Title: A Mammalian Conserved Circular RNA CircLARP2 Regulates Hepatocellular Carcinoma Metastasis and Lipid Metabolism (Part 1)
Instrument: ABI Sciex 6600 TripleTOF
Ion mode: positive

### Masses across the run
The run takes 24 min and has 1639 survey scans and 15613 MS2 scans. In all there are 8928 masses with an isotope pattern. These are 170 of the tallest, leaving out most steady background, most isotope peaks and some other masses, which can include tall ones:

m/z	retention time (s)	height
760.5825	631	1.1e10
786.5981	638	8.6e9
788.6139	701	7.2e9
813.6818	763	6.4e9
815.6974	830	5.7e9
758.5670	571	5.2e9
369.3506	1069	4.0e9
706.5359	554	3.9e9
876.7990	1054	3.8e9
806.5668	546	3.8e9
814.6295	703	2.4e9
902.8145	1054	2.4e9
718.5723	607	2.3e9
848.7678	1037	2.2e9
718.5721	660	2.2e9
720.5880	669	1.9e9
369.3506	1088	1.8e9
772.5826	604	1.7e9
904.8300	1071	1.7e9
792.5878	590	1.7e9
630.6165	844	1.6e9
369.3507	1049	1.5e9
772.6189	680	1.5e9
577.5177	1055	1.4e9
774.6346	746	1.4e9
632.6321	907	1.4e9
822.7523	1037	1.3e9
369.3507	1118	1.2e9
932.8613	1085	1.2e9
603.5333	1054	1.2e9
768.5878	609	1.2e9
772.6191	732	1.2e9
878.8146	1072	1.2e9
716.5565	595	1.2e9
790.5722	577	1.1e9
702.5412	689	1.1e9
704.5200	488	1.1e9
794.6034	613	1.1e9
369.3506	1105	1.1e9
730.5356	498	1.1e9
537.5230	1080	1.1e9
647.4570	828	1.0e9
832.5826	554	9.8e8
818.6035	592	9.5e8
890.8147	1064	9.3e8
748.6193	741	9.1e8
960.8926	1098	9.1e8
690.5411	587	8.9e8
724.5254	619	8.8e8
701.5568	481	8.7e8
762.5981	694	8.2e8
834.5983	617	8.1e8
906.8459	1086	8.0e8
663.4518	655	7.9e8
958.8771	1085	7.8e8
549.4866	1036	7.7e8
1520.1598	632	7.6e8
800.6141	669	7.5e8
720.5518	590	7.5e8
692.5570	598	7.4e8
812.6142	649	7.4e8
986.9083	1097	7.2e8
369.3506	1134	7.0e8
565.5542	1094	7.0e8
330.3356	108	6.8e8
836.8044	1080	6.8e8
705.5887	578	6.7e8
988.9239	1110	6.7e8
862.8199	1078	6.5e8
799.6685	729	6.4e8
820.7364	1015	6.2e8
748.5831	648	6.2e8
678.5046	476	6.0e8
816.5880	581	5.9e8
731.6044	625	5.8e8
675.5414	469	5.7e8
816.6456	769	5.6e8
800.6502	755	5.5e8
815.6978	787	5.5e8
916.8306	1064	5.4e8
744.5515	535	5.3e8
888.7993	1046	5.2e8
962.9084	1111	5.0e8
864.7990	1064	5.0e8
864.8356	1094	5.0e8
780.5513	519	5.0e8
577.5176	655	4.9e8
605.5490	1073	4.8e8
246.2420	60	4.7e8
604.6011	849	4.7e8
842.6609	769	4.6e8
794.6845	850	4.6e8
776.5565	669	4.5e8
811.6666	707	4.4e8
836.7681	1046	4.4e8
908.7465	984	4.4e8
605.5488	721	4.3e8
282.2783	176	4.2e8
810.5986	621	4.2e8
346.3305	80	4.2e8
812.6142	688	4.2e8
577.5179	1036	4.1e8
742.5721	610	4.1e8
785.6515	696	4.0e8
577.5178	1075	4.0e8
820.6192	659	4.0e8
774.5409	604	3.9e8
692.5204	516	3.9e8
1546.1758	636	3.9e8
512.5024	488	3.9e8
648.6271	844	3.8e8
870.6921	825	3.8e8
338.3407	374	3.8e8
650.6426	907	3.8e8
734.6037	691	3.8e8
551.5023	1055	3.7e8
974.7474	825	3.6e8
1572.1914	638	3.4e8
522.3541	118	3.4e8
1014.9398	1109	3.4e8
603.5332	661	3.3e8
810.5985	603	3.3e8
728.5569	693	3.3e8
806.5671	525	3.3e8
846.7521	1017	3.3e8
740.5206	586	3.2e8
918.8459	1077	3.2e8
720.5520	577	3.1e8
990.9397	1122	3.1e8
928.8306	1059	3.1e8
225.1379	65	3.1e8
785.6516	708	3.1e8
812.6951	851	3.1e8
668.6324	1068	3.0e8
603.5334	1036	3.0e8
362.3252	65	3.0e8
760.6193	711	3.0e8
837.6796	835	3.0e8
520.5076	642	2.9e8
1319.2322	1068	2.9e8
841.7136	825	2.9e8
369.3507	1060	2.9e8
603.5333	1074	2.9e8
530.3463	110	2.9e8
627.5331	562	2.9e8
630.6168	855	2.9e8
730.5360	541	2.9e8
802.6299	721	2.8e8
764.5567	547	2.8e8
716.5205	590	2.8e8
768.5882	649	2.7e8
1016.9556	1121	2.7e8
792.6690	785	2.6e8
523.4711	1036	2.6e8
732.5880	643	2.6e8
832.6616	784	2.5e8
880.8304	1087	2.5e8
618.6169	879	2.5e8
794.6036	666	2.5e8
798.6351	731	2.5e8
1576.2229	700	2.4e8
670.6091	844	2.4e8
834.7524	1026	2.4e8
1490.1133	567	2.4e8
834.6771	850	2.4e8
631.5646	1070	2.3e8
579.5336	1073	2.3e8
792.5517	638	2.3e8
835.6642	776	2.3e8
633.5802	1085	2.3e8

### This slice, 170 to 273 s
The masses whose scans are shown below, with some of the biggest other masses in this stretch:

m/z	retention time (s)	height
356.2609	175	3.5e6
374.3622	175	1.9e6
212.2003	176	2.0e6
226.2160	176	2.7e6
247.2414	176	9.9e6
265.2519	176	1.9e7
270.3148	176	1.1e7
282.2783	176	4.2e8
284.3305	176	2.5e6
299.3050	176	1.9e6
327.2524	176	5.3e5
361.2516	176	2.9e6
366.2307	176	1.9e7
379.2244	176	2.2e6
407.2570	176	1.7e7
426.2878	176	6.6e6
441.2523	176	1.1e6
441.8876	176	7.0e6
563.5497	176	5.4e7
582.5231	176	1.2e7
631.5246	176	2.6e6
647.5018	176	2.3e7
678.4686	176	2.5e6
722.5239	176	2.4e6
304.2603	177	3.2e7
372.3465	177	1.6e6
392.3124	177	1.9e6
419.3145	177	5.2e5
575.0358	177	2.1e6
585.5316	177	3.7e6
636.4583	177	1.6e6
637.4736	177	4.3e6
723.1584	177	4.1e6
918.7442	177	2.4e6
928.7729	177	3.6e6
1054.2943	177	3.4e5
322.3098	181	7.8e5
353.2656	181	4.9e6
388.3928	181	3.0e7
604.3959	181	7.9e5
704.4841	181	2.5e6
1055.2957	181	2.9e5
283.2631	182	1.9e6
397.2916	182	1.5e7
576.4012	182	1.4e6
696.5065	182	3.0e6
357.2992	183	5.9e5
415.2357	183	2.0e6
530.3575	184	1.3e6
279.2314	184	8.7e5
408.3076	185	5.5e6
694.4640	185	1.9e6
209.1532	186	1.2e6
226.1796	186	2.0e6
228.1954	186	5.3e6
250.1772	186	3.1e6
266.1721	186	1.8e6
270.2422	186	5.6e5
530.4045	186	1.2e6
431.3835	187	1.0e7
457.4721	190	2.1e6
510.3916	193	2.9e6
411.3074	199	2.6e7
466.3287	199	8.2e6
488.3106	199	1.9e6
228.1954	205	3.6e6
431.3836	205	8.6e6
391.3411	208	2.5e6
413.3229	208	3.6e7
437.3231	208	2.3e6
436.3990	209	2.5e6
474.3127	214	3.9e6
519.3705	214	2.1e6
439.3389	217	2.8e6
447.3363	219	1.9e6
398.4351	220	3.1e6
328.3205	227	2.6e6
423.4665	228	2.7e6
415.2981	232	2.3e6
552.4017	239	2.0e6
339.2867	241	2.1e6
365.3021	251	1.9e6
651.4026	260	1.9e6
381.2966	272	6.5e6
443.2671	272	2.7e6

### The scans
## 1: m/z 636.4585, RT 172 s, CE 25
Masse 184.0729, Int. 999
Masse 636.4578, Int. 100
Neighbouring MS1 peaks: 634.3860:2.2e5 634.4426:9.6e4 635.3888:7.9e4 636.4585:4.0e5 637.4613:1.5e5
phosphatidylcholine; PC 25:0; C33H66NO8P; [M+H]+. Only the total of carbons and double bonds is known.
Peak assignments:
  184.0729 = C5H15NO4P+
  636.4578 = C33H67NO8P+ precursor

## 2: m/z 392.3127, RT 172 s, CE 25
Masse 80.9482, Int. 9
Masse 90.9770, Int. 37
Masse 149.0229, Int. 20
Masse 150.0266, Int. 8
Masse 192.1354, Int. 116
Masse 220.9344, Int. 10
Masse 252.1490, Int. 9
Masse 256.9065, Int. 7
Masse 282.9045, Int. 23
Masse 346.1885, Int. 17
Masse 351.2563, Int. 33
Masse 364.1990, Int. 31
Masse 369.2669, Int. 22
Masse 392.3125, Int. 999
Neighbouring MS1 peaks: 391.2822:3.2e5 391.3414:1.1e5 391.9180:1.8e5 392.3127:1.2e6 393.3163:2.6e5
Best ion formula, uncertain: C22H43NNaO3+. This ion alone may not settle the call.

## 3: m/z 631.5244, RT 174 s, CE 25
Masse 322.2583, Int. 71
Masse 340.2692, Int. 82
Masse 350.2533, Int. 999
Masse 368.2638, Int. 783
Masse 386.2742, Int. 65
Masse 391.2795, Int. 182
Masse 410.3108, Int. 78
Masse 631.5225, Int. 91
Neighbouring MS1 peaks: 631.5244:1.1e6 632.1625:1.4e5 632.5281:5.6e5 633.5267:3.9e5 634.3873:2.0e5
Level 4: C35H71N2O7+.
Peak assignments:
  322.2583 = C16H36NO5+
  350.2533 = C17H36NO6+
  368.2638 = C17H38NO7+
  391.2795 = C19H39N2O6+
  410.3108 = C20H44NO7+
  631.5225 = C35H71N2O7+ precursor

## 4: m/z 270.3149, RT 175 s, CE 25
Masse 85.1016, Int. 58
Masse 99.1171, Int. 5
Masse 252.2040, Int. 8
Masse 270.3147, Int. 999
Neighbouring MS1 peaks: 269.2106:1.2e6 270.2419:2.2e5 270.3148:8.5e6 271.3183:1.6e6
The ion is C18H40N+. Estimated probability 1.00. Likely class: Organonitrogen compounds.
Peak assignments:
  85.1016 = C6H13+ loss of C12H27N
  99.1171 = C7H15+ loss of C11H25N
  270.3147 = C18H40N+ precursor

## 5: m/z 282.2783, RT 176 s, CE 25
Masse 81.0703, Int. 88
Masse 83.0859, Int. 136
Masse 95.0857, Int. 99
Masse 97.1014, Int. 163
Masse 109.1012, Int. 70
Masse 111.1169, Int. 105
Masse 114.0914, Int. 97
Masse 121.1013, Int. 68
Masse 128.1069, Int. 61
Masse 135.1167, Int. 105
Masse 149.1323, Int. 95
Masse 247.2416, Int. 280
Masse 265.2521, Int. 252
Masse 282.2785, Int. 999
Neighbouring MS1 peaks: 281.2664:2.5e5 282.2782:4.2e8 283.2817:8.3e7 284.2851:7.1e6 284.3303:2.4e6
The ion is C18H36NO+. Estimated probability 0.99. Likely class: Fatty Acyls.
Peak assignments:
  81.0703 = C6H9+
  83.0859 = C6H11+ loss of C12H25NO
  95.0857 = C7H11+ loss of C11H25NO
  97.1014 = C7H13+ loss of C11H23NO
  109.1012 = C8H13+ loss of C10H23NO
  111.1169 = C8H15+ loss of C10H21NO
  114.0914 = C6H12NO+ loss of C12H24
  121.1013 = C9H13+
  128.1069 = C7H14NO+ loss of C11H22
  135.1167 = C10H15+
  149.1323 = C11H17+
  247.2416 = C18H31+ loss of H2O + NH3
  265.2521 = C18H33O+ loss of NH3
  282.2785 = C18H36NO+ precursor

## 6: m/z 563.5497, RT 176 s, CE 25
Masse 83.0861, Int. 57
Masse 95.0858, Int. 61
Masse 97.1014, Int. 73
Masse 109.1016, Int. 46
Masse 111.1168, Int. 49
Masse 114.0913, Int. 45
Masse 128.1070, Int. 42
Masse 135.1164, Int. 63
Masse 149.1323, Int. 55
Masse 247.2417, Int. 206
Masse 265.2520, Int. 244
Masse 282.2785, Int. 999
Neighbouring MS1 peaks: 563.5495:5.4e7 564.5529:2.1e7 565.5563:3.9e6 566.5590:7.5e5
Comes out with scan 5, and the two masses fit one molecule, C18H35NO, as [M+H]+ there and [2M+H]+ here. So this ion is probably C36H71N2O2+.
Peak assignments:
  83.0861 = C6H11+
  95.0858 = C7H11+
  97.1014 = C7H13+
  109.1016 = C8H13+
  111.1168 = C8H15+
  114.0913 = C6H12NO+
  128.1070 = C7H14NO+
  135.1164 = C10H15+
  149.1323 = C11H17+
  247.2417 = C18H31+
  265.2520 = C18H33O+
  282.2785 = C18H36NO+

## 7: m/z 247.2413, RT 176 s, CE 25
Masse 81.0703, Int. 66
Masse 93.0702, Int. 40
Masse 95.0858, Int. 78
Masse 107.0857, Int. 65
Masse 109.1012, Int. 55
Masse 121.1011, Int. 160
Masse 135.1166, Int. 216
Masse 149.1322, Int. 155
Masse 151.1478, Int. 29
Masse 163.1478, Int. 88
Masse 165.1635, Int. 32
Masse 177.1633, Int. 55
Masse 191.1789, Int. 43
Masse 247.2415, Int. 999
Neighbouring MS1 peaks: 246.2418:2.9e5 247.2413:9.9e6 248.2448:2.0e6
Appears at about the same time as scan 5, which has this ion among its fragments, so it may be a piece broken off in the ion source. From this scan alone: The ion is C18H31+. Possibly formed in the source. Estimated probability 1.00.
Peak assignments:
  81.0703 = C6H9+ loss of C12H22
  93.0702 = C7H9+ loss of C11H22
  95.0858 = C7H11+ loss of C11H20
  107.0857 = C8H11+ loss of C10H20
  109.1012 = C8H13+ loss of C10H18
  121.1011 = C9H13+ loss of C9H18
  135.1166 = C10H15+ loss of C8H16
  149.1322 = C11H17+ loss of C7H14
  151.1478 = C11H19+ loss of C7H12
  163.1478 = C12H19+ loss of C6H12
  165.1635 = C12H21+ loss of C6H10
  177.1633 = C13H21+ loss of C5H10
  191.1789 = C14H23+ loss of C4H8
  247.2415 = C18H31+ precursor

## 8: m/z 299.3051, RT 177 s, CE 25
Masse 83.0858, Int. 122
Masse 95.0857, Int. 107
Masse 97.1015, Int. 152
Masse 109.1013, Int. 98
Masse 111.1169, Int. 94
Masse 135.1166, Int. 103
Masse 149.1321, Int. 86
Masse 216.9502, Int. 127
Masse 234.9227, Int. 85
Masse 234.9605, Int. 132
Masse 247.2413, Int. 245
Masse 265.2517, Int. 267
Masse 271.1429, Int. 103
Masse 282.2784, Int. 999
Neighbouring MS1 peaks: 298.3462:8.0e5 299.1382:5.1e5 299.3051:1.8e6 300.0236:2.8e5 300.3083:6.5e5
Elutes with scan 5, and the two masses fit one molecule, C18H35NO, as [M+H]+ there and [M+NH4]+ here. The ion is then C18H39N2O+.
Peak assignments:
  83.0858 = C6H11+
  95.0857 = C7H11+
  97.1015 = C7H13+
  109.1013 = C8H13+
  111.1169 = C8H15+ loss of C10H24N2O
  135.1166 = C10H15+
  149.1321 = C11H17+
  282.2784 = C18H36NO+ loss of NH3

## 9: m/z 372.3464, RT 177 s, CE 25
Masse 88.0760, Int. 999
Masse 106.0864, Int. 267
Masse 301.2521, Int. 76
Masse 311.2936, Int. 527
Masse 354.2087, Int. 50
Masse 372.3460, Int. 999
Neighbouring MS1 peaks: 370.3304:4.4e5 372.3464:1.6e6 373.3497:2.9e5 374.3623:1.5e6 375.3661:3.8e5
Ion C22H46NO3+, likely [M+H]+ of C22H45NO3; structure open. Estimated probability 0.99.
Peak assignments:
  88.0760 = C4H10NO+
  106.0864 = C4H12NO2+
  311.2936 = C20H39O2+ loss of C2H7NO
  372.3460 = C22H46NO3+ precursor
Chance of each structure for C22H45NO3 [M+H]+:
  N,N-bis(2-hydroxyethyl)octadecanamide, CCCCCCCCCCCCCCCCCC(=O)N(CCO)CCO, p=0.28
  2-(2-hydroxyethylamino)ethyl octadecanoate, CCCCCCCCCCCCCCCCCC(=O)OCCNCCO, p=0.24
  not listed, p=0.48

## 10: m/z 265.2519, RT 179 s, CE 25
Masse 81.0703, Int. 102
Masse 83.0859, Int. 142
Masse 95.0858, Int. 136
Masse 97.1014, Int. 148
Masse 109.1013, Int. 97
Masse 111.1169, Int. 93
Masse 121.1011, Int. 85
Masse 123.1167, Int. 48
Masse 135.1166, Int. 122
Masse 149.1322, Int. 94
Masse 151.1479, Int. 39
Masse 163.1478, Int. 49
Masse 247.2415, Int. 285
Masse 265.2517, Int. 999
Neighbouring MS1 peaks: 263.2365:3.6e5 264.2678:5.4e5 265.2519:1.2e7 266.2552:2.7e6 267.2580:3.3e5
Appears at about the same time as scan 5, and together they fit one molecule, C18H35NO, as [M+H]+ there and [M+H-NH3]+ here. The ion is then C18H33O+.
Peak assignments:
  81.0703 = C6H9+ loss of C12H24O
  83.0859 = C6H11+ loss of C12H22O
  95.0858 = C7H11+ loss of C11H22O
  97.1014 = C7H13+ loss of C11H20O
  109.1013 = C8H13+ loss of C10H20O
  111.1169 = C8H15+ loss of C10H18O
  121.1011 = C9H13+ loss of C9H20O
  123.1167 = C9H15+ loss of C9H18O
  135.1166 = C10H15+ loss of C8H18O
  149.1322 = C11H17+ loss of C7H16O
  151.1479 = C11H19+ loss of C7H14O
  163.1478 = C12H19+ loss of C6H14O
  247.2415 = C18H31+ loss of H2O
  265.2517 = C18H33O+ precursor

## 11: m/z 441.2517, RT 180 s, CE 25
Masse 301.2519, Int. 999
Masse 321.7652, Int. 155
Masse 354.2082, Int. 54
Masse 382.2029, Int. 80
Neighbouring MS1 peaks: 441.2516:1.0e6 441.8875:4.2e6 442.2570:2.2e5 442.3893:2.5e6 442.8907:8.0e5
Formula candidates: C21H37N4O4S+, score 0.09.

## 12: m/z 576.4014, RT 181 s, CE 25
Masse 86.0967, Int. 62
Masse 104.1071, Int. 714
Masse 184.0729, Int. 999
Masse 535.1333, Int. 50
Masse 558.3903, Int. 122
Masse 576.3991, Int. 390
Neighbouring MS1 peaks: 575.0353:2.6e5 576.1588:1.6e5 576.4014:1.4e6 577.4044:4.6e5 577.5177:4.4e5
[M+H]+ of LPC 22:2, C30H58NO7P (rule-based lipid annotation). Double-bond position and branching are not determined.
Peak assignments:
  86.0967 = C5H12N+
  104.1071 = C5H14NO+
  184.0729 = C5H15NO4P+
  558.3903 = C30H57NO6P+ loss of H2O
  576.3991 = C30H59NO7P+ precursor

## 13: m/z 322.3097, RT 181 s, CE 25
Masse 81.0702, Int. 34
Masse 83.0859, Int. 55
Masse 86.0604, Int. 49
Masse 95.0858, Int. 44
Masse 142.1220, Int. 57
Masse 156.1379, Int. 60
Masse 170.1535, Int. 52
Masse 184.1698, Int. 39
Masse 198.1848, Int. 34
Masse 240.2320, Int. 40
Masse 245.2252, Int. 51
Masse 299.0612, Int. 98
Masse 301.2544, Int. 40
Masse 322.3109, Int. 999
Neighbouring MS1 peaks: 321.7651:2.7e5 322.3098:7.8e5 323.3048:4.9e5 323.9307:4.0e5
By mass alone: 156.1379 C9H18NO+, 95.0858 C7H11+, 86.0604 C4H8NO+, 83.0859 C6H11+, 81.0702 C6H9+.

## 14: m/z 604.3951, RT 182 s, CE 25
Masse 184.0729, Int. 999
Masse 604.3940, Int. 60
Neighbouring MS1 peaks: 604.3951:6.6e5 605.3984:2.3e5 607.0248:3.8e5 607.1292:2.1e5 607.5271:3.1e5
Best ion formula, uncertain: C31H59NO8P+. Estimated probability 0.86. Likely class: Glycerophospholipids.
Peak assignments:
  184.0729 = C5H15NO4P+
  604.3940 = C31H59NO8P+ precursor

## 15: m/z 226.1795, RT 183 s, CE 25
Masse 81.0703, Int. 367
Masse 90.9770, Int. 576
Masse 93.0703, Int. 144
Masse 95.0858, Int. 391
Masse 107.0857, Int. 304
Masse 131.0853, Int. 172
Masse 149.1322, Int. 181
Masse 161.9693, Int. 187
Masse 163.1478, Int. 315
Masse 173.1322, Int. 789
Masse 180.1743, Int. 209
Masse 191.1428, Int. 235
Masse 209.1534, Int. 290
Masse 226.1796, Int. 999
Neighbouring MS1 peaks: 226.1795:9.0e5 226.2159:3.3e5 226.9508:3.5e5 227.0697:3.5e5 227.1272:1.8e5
The ion is C13H24NO2+. Estimated probability 1.00.
Peak assignments:
  81.0703 = C6H9+ loss of C7H15NO2
  93.0703 = C7H9+ loss of C6H15NO2
  95.0858 = C7H11+ loss of C6H13NO2
  107.0857 = C8H11+ loss of C5H13NO2
  131.0853 = C10H11+
  149.1322 = C11H17+ loss of C2H7NO2
  163.1478 = C12H19+ loss of CH5NO2
  173.1322 = C13H17+ loss of 2 H2O + NH3
  180.1743 = C12H22N+ loss of CH2O2
  191.1428 = C13H19O+ loss of H2O + NH3
  209.1534 = C13H21O2+ loss of NH3
  226.1796 = C13H24NO2+ precursor

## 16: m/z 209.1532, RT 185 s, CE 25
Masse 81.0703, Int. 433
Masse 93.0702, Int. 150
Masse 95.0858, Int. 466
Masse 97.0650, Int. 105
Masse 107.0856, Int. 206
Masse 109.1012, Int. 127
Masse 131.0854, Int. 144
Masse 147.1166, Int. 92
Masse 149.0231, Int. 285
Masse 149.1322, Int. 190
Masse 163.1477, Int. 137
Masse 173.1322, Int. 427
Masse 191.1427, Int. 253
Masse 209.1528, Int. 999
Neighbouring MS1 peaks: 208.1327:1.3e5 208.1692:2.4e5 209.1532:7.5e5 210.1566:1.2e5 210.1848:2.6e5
The ion is C13H21O2+. Estimated probability 0.99.
Peak assignments:
  81.0703 = C6H9+ loss of C7H12O2
  93.0702 = C7H9+ loss of C6H12O2
  95.0858 = C7H11+ loss of C6H10O2
  97.0650 = C6H9O+ loss of C7H12O
  107.0856 = C8H11+ loss of C5H10O2
  109.1012 = C8H13+ loss of C5H8O2
  131.0854 = C10H11+
  147.1166 = C11H15+ loss of C2H6O2
  149.1322 = C11H17+ loss of C2H4O2
  163.1477 = C12H19+ loss of CH2O2
  173.1322 = C13H17+ loss of 2 H2O
  191.1427 = C13H19O+ loss of H2O
  209.1528 = C13H21O2+ precursor

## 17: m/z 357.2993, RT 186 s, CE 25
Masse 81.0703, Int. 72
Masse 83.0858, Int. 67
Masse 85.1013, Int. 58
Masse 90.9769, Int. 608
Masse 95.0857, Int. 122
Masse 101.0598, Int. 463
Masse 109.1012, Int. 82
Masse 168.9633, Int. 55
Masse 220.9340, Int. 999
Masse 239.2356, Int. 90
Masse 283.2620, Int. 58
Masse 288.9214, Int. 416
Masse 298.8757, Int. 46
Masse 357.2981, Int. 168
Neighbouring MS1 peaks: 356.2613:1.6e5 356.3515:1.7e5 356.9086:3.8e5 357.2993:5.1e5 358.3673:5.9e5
Best ion formula, uncertain: C21H41O4+. Some main peaks are unassigned, so the spectrum may be mixed.

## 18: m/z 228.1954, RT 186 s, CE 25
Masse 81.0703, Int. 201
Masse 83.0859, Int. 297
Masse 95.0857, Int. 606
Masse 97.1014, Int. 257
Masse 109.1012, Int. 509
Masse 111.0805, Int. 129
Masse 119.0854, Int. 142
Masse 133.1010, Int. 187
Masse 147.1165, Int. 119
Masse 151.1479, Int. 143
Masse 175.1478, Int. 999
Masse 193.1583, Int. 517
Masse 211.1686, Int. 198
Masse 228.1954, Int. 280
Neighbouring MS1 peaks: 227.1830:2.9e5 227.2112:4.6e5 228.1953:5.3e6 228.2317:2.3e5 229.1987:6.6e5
The ion is C13H26NO2+. Estimated probability 1.00. Likely class: Fatty Acyls.
Peak assignments:
  81.0703 = C6H9+ loss of C7H17NO2
  83.0859 = C6H11+ loss of C7H15NO2
  95.0857 = C7H11+ loss of C6H15NO2
  97.1014 = C7H13+ loss of C6H13NO2
  109.1012 = C8H13+ loss of C5H13NO2
  111.0805 = C7H11O+ loss of C6H15NO
  119.0854 = C9H11+
  133.1010 = C10H13+
  147.1165 = C11H15+
  151.1479 = C11H19+ loss of C2H7NO2
  175.1478 = C13H19+ loss of 2 H2O + NH3
  193.1583 = C13H21O+ loss of H2O + NH3
  211.1686 = C13H23O2+ loss of NH3
  228.1954 = C13H26NO2+ precursor

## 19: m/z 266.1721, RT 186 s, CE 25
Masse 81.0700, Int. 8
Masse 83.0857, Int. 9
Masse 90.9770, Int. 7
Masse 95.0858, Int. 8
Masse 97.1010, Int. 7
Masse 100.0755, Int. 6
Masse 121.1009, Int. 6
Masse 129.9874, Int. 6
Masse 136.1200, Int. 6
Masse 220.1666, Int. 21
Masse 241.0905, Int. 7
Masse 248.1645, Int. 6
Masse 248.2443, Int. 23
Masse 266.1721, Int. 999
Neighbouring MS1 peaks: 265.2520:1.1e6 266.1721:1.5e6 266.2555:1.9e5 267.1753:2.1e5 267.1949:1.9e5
Best ion formula, uncertain: C13H25NNaO3+. This scan alone may not settle the call. Estimated probability 0.90.
Peak assignments:
  81.0700 = C6H9+ loss of C7H16NNaO3
  83.0857 = C6H11+ loss of C7H14NNaO3
  95.0858 = C7H11+ loss of C6H14NNaO3
  97.1010 = C7H13+ loss of C6H12NNaO3
  100.0755 = C5H10NO+ loss of C8H15NaO2
  121.1009 = C9H13+
  220.1666 = C12H23NNaO+ loss of CH2O2
  266.1721 = C13H25NNaO3+ precursor

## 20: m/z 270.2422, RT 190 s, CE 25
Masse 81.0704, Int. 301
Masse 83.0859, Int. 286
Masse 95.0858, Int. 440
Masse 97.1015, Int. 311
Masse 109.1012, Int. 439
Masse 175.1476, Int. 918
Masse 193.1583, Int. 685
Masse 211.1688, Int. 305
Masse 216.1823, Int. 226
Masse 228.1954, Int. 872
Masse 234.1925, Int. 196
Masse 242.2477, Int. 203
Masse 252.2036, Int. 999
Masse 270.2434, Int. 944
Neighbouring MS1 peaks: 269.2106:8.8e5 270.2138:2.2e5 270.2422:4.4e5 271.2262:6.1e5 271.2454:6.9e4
The ion is C16H32NO2+. Estimated probability 0.99.
Peak assignments:
  81.0704 = C6H9+ loss of C10H23NO2
  83.0859 = C6H11+ loss of C10H21NO2
  95.0858 = C7H11+ loss of C9H21NO2
  97.1015 = C7H13+ loss of C9H19NO2
  109.1012 = C8H13+ loss of C8H19NO2
  175.1476 = C13H19+
  193.1583 = C13H21O+
  211.1688 = C13H23O2+ loss of C3H9N
  228.1954 = C13H26NO2+ loss of C3H6
  242.2477 = C15H32NO+ loss of CO
  270.2434 = C16H32NO2+ precursor

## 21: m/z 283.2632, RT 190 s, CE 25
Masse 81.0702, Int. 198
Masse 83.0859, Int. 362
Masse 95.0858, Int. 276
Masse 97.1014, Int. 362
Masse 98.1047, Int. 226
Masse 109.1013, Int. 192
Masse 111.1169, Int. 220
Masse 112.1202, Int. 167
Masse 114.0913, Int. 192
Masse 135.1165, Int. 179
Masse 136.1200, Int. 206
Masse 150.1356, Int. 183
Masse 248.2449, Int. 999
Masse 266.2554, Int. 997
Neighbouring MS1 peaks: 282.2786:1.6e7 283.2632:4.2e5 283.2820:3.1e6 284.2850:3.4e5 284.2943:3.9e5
Ion C18H35O2+, likely [M+H]+ of C18H34O2; structure open. The spectrum may be mixed.

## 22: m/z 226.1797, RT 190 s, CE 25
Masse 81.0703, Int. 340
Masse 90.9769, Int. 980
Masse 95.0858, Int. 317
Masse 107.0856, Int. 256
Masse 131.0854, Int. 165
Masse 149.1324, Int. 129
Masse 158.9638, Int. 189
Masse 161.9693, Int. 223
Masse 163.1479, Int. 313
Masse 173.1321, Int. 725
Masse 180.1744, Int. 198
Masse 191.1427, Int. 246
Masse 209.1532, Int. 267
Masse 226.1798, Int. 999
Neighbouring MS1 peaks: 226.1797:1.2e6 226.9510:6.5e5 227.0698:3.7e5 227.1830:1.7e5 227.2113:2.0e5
The ion is C13H24NO2+. This scan alone may not settle the call. Estimated probability 0.98.
Peak assignments:
  81.0703 = C6H9+ loss of C7H15NO2
  95.0858 = C7H11+ loss of C6H13NO2
  107.0856 = C8H11+ loss of C5H13NO2
  131.0854 = C10H11+
  149.1324 = C11H17+ loss of C2H7NO2
  163.1479 = C12H19+ loss of CH5NO2
  173.1321 = C13H17+ loss of 2 H2O + NH3
  180.1744 = C12H22N+ loss of CH2O2
  191.1427 = C13H19O+ loss of H2O + NH3
  209.1532 = C13H21O2+ loss of NH3
  226.1798 = C13H24NO2+ precursor

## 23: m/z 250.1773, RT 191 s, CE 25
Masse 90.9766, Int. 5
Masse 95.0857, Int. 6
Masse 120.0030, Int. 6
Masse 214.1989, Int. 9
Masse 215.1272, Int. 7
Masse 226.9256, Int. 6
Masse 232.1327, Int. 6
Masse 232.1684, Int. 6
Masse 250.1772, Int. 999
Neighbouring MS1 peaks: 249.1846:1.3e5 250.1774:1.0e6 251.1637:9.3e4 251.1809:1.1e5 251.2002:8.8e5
The ion is C13H25NNaO2+. This ion alone may not settle the call.

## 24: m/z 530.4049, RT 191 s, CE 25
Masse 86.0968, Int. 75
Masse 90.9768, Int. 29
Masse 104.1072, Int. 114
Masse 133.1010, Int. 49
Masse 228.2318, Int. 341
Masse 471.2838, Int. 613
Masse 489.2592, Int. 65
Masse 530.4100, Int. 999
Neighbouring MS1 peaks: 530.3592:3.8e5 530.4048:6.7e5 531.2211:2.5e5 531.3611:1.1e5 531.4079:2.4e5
By mass alone: 133.1010 C10H13+, 104.1072 C5H14NO+, 86.0968 C5H12N+. Often a marker: 104.1072 (choline); isomers are possible.

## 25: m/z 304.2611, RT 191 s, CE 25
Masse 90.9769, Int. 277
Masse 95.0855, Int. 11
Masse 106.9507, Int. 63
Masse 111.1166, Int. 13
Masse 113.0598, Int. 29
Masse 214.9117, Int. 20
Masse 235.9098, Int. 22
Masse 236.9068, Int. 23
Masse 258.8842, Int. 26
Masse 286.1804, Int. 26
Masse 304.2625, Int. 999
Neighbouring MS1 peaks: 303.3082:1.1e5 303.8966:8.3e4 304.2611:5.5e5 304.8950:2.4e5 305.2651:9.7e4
This mass peaks at the same time as that of scan 5, and together they fit one molecule, C18H35NO, as [M+H]+ there and [M+Na]+ here. So this ion is probably C18H35NNaO+.

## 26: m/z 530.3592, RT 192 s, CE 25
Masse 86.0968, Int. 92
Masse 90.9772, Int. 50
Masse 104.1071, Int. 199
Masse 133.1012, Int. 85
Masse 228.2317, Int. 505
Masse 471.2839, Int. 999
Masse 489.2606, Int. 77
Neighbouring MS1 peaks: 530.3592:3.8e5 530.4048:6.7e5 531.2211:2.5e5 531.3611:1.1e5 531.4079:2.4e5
By mass alone: 133.1012 C10H13+, 104.1071 C5H14NO+, 86.0968 C5H12N+. Often a marker: 104.1071 (choline); isomers are possible. The spectrum may be mixed.

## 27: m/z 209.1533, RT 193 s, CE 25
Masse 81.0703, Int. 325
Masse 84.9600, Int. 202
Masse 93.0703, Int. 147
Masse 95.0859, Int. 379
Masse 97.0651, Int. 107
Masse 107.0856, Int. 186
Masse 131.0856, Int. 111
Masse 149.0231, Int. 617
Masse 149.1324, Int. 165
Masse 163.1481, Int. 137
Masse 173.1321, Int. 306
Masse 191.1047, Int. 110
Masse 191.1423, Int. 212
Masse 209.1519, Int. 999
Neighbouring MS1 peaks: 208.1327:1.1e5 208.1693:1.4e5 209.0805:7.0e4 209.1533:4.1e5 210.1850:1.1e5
Appears at about the same time as scan 22, whose fragments include this mass, so it may be a piece broken off in the ion source. From this scan alone: Losses from the precursor: H2O to 191.1423, 2 H2O to 173.1321, CH2O2 to 163.1481, C2H4O2 to 149.1324. By mass alone: 163.1481 C12H19+, 149.1324 C11H17+, 107.0856 C8H11+, 97.0651 C6H9O+, 95.0859 C7H11+, 93.0703 C7H9+, 81.0703 C6H9+.

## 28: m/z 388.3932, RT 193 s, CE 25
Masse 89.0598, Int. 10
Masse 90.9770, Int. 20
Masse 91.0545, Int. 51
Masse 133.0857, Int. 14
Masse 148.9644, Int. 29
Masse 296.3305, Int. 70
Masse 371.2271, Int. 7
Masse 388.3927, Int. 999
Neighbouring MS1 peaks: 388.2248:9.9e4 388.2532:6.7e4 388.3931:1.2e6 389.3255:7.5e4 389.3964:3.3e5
[M]+ of C27H50N: N-Benzyldimethylstearyl ammonium, CCCCCCCCCCCCCCCCCC[N+](C)(C)Cc1ccccc1, or an isomer much like it. Estimated probability 0.96. Likely class: Benzene and substituted derivatives.
Peak assignments:
  91.0545 = C7H7+
  296.3305 = C20H42N+ loss of C7H8
  388.3927 = C27H50N+ precursor

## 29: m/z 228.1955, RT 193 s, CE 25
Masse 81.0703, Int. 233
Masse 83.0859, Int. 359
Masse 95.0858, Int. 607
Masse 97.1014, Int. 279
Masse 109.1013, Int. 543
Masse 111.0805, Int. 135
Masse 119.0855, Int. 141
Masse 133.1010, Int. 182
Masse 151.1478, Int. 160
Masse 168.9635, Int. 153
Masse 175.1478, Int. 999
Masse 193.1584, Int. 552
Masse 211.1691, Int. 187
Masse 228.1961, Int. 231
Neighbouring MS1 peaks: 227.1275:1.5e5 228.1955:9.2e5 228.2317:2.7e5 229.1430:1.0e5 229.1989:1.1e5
The ion is C13H26NO2+. Estimated probability 1.00. Likely class: Fatty Acyls.
Peak assignments:
  81.0703 = C6H9+ loss of C7H17NO2
  83.0859 = C6H11+ loss of C7H15NO2
  95.0858 = C7H11+ loss of C6H15NO2
  97.1014 = C7H13+ loss of C6H13NO2
  109.1013 = C8H13+ loss of C5H13NO2
  111.0805 = C7H11O+ loss of C6H15NO
  119.0855 = C9H11+
  133.1010 = C10H13+
  151.1478 = C11H19+ loss of C2H7NO2
  175.1478 = C13H19+ loss of 2 H2O + NH3
  193.1584 = C13H21O+ loss of H2O + NH3
  211.1691 = C13H23O2+ loss of NH3
  228.1961 = C13H26NO2+ precursor

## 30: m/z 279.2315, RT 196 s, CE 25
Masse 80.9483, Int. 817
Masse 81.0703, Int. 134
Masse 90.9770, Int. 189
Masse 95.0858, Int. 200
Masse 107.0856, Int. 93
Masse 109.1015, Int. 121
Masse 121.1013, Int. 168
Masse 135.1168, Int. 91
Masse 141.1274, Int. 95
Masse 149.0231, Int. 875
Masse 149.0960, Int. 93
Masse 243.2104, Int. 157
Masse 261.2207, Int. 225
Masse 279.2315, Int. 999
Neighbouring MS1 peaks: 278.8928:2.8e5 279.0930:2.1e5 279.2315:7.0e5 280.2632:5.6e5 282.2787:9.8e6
The ion is C18H31O2+. The spectrum may be mixed.

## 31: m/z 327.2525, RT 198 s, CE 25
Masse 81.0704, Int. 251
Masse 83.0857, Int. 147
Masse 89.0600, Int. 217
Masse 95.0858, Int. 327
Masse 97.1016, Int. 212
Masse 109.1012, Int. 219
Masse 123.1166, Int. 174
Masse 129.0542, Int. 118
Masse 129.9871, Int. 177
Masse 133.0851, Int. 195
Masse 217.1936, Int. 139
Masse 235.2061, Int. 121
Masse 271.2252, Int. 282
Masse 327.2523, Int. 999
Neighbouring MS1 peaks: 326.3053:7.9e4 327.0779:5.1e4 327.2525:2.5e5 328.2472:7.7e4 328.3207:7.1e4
The ion is C19H35O4+. Estimated probability 0.98.
Peak assignments:
  81.0704 = C6H9+
  83.0857 = C6H11+
  95.0858 = C7H11+
  97.1016 = C7H13+
  109.1012 = C8H13+
  123.1166 = C9H15+
  129.0542 = C6H9O3+ loss of C13H26O
  235.2061 = C16H27O+ loss of C3H8O3
  327.2523 = C19H35O4+ precursor

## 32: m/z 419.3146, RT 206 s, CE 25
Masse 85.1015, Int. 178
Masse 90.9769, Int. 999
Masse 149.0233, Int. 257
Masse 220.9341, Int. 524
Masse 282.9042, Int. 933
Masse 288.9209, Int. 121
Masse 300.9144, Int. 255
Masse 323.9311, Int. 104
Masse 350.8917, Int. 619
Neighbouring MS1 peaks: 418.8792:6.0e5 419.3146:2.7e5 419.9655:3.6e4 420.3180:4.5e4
The ion is C26H43O4+. Some main peaks are unassigned, so the spectrum may be mixed. The spectrum may be mixed.

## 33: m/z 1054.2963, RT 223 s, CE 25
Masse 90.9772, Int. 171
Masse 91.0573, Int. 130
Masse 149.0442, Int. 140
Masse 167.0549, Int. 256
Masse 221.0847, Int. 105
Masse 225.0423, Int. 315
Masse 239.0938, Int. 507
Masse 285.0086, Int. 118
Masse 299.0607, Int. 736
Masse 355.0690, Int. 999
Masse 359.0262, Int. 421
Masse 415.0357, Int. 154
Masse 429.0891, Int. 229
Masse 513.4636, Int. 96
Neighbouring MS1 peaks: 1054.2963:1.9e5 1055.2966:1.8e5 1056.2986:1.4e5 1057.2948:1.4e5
Likely siloxane background ion. Estimated probability 0.95.

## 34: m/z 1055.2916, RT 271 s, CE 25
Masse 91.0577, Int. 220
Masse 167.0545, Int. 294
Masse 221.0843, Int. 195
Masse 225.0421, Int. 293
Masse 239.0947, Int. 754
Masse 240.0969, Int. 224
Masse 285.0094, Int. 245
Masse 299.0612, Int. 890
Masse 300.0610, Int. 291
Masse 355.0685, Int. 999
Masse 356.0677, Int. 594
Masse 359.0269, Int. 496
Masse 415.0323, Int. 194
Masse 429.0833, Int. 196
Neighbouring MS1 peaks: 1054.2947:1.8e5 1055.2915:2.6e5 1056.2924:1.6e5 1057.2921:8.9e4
Likely siloxane background ion. Estimated probability 0.95.

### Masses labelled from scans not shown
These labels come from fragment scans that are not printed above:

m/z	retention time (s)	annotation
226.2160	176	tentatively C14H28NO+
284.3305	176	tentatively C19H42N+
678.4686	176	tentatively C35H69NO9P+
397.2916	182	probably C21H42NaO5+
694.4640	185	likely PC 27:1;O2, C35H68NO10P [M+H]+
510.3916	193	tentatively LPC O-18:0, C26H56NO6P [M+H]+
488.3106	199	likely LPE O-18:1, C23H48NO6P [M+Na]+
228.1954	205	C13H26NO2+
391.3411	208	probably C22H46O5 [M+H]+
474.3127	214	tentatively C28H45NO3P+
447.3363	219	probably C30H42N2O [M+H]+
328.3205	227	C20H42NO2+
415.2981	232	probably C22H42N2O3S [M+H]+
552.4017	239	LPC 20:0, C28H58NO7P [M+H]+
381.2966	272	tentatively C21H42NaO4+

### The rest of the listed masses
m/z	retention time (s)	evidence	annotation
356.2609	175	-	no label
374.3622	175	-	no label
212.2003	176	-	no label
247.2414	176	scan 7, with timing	C18H31+, probably an in-source fragment of the molecule that gives 282.2783 (C18H35NO)
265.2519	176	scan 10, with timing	probably [M+H-NH3]+ of the molecule that gives 282.2783 (C18H35NO)
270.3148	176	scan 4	C18H40N+
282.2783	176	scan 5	C18H36NO+, which with 304.2603, 299.3050, 563.5497, 585.5316, 265.2519 and 247.2414 fits [M+H]+ of C18H35NO
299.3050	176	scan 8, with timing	probably [M+NH4]+ of the molecule that gives 282.2783 (C18H35NO)
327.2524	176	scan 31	C19H35O4+
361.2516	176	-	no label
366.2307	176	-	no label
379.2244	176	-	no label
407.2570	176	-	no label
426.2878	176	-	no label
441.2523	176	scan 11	no label
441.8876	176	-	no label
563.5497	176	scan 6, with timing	probably [2M+H]+ of the molecule that gives 282.2783 (C18H35NO)
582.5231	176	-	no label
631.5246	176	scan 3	C35H71N2O7+
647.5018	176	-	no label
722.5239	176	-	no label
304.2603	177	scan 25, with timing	probably [M+Na]+ of the molecule that gives 282.2783 (C18H35NO)
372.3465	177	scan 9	probably C22H45NO3 [M+H]+
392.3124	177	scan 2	tentatively C22H43NNaO3+
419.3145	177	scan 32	probably C26H43O4+ (the spectrum may be mixed)
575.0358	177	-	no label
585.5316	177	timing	probably [2M+Na]+ of the molecule that gives 282.2783 (C18H35NO)
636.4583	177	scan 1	PC 25:0, C33H66NO8P [M+H]+
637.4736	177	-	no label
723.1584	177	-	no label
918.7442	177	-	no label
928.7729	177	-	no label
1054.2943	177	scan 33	probably a siloxane background ion
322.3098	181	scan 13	no label
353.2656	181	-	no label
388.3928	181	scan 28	N-Benzyldimethylstearyl ammonium or an isomer, C27H50N [M]+, usually a lab contaminant
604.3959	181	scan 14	tentatively C31H59NO8P+
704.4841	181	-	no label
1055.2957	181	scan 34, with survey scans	probably an isotope peak of 1054.2943
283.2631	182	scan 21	probably C18H34O2 [M+H]+ (the spectrum may be mixed)
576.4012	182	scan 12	LPC 22:2, C30H58NO7P [M+H]+
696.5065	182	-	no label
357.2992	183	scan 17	tentatively C21H41O4+ (the spectrum may be mixed)
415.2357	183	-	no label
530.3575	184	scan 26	no label
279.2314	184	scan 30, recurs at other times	probably C18H31O2+ (the spectrum may be mixed) (perhaps background, or a peak's tail)
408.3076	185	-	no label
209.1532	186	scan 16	C13H21O2+
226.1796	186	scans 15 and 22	C13H24NO2+
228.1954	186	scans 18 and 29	C13H26NO2+
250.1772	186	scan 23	probably C13H25NNaO2+
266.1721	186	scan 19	tentatively C13H25NNaO3+
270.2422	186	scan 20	C16H32NO2+
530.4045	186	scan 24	no label
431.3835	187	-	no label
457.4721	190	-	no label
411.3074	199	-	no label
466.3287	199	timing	probably [M+H]+ of the molecule that gives 488.3106 (likely LPE O-18:1)
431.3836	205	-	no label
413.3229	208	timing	probably [M+Na]+ of the molecule that gives 391.3411 (C22H46O5)
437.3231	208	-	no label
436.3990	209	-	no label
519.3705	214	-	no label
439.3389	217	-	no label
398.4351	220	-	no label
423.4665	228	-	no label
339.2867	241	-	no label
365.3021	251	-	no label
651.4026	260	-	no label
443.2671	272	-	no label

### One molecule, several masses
- At 176 s, 7 masses probably come from one molecule, C18H35NO: 282.2783 [M+H]+, 304.2603 [M+Na]+, 299.3050 [M+NH4]+, 563.5497 [2M+H]+, 585.5316 [2M+Na]+, 265.2519 [M+H-NH3]+ and 247.2414 fragment.
- At 199 s, 2 masses probably come from one molecule, likely LPE O-18:1 (C23H48NO6P): 488.3106 [M+Na]+ and 466.3287 [M+H]+.
- At 208 s, 2 masses probably come from one molecule, C22H46O5: 391.3411 [M+H]+ and 413.3229 [M+Na]+.